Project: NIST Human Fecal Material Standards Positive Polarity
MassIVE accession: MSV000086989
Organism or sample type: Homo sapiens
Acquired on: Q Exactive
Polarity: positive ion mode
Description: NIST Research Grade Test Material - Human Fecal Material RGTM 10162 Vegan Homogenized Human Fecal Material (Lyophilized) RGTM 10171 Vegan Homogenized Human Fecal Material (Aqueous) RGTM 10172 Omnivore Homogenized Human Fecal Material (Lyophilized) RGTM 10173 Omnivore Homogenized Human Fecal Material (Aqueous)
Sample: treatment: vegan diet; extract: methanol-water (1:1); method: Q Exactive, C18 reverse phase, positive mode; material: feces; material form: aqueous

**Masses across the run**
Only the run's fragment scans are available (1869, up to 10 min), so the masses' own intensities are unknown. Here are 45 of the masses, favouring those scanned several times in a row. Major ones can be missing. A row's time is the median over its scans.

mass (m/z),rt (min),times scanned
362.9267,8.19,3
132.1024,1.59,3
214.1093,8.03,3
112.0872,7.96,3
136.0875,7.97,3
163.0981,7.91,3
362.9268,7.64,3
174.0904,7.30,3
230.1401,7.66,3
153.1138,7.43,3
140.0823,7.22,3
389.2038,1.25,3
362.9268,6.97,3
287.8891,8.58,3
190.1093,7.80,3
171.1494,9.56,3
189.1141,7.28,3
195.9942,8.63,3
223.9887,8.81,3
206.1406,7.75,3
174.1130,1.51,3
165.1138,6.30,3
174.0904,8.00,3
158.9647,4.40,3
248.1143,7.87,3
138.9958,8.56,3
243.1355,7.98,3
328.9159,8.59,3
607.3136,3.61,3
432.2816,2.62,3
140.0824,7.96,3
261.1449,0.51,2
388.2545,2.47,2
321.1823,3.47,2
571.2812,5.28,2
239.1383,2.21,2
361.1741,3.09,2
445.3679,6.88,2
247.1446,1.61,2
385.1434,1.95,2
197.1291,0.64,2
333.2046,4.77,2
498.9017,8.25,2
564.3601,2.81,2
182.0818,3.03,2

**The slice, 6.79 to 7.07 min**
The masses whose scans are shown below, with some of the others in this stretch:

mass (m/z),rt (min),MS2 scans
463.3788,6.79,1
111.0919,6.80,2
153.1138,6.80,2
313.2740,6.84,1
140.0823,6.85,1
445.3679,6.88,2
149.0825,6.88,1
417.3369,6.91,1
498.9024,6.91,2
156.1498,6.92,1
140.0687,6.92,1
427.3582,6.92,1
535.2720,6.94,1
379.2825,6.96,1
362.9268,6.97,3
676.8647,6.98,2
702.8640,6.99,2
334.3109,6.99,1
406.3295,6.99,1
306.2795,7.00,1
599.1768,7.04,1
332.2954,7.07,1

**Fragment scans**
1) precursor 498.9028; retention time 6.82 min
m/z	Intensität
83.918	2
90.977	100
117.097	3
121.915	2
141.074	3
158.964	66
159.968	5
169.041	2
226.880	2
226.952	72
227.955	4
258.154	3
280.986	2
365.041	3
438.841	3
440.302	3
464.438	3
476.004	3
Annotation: Reads as salt cluster ion.

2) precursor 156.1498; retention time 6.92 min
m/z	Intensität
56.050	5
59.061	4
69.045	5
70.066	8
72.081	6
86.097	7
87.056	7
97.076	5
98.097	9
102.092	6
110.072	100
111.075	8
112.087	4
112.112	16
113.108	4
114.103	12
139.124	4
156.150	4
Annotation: Ion C8H18N3+, likely [M+H]+ of C8H17N3; structure open. Some main peaks are unassigned, so the spectrum may be mixed.

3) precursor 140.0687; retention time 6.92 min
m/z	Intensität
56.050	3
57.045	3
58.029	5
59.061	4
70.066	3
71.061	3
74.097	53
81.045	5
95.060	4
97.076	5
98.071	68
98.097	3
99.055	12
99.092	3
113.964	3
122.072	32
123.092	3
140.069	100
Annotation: Fragments with one fitting formula: 99.055 C4H7N2O+, 98.071 C4H8N3+, 95.060 C5H7N2+, 81.045 C4H5N2+, 59.061 C2H7N2+, 58.029 C2H4NO+. No formula scored well. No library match.

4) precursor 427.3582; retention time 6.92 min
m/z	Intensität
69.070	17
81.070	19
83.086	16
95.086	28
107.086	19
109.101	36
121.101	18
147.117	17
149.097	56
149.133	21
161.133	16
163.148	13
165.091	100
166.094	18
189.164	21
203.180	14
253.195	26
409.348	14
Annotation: Ion formula probably C29H47O2+. This scan alone may not settle the call.
Fragment ions:
69.070 C5H9+
81.070 C6H9+
83.086 C6H11+
95.086 C7H11+
107.086 C8H11+
109.101 C8H13+
121.101 C9H13+
147.117 C11H15+
149.097 C10H13O+
149.133 C11H17+
161.133 C12H17+
163.148 C12H19+
165.091 C10H13O2+
189.164 C14H21+
203.180 C15H23+
253.195 C19H25+ (loss of C10H22O2)
409.348 C29H45O+ (loss of H2O)

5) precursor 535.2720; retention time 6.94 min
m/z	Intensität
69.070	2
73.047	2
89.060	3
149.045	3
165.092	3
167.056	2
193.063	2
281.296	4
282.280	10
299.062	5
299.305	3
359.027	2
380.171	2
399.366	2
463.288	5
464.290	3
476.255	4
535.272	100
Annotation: Fragments with one fitting formula: 165.092 C10H13O2+, 149.045 C5H9O5+, 89.060 C4H9O2+, 69.070 C5H9+. No formula scored well. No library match.

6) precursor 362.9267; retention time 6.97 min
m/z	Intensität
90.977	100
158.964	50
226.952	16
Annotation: Reads as salt cluster ion.

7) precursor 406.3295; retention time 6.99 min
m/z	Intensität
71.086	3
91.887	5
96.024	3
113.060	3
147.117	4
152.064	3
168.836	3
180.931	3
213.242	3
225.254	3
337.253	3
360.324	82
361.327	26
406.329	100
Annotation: Ion formula C23H45NNaO3+; adduct and structure open. This scan alone may not settle the call.
Fragment ions:
147.117 C11H15+
360.324 C22H43NNaO+ (loss of CH2O2)
406.329 C23H45NNaO3+ precursor
Ranked candidates for C23H45NO3 [M+Na]+:
18% Serinolamide A, CCCCCCCCCCCCCC=CCCC(=O)N(C)C(CO)COC
4% 11-(dodecanoylamino)undecanoic acid, CCCCCCCCCCCC(=O)NCCCCCCCCCCC(=O)O
78% none of these

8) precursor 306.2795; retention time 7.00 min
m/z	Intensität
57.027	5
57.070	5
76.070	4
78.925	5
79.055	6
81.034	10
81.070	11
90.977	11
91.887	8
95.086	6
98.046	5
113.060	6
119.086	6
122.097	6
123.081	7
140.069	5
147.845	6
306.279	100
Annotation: Ion formula probably C20H36NO+.

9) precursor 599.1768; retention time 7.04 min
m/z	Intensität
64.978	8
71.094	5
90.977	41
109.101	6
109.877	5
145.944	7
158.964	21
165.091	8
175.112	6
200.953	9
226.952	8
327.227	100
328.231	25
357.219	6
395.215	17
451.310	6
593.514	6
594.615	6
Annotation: Fragments with one fitting formula: 165.091 C10H13O2+, 109.101 C8H13+. No formula scored well. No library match.

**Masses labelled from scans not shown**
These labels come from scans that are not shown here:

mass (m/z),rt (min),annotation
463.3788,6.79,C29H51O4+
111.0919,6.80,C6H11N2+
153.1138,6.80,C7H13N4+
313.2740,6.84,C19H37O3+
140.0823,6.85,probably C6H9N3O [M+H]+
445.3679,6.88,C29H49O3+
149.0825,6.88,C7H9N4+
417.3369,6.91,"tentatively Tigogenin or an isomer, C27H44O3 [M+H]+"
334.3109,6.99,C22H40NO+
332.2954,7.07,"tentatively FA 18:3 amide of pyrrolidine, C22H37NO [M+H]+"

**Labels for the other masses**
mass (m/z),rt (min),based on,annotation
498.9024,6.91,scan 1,probably a salt cluster ion
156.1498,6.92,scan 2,probably C8H17N3 [M+H]+ (the spectrum may be mixed)
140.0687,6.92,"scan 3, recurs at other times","unknown (perhaps background, or a peak's tail)"
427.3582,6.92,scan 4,tentatively C29H47O2+
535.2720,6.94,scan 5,unknown
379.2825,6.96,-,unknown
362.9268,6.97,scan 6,probably a salt cluster ion
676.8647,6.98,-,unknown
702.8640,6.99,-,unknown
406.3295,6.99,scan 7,probably C23H45NNaO3+
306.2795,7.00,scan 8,tentatively C20H36NO+
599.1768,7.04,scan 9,unknown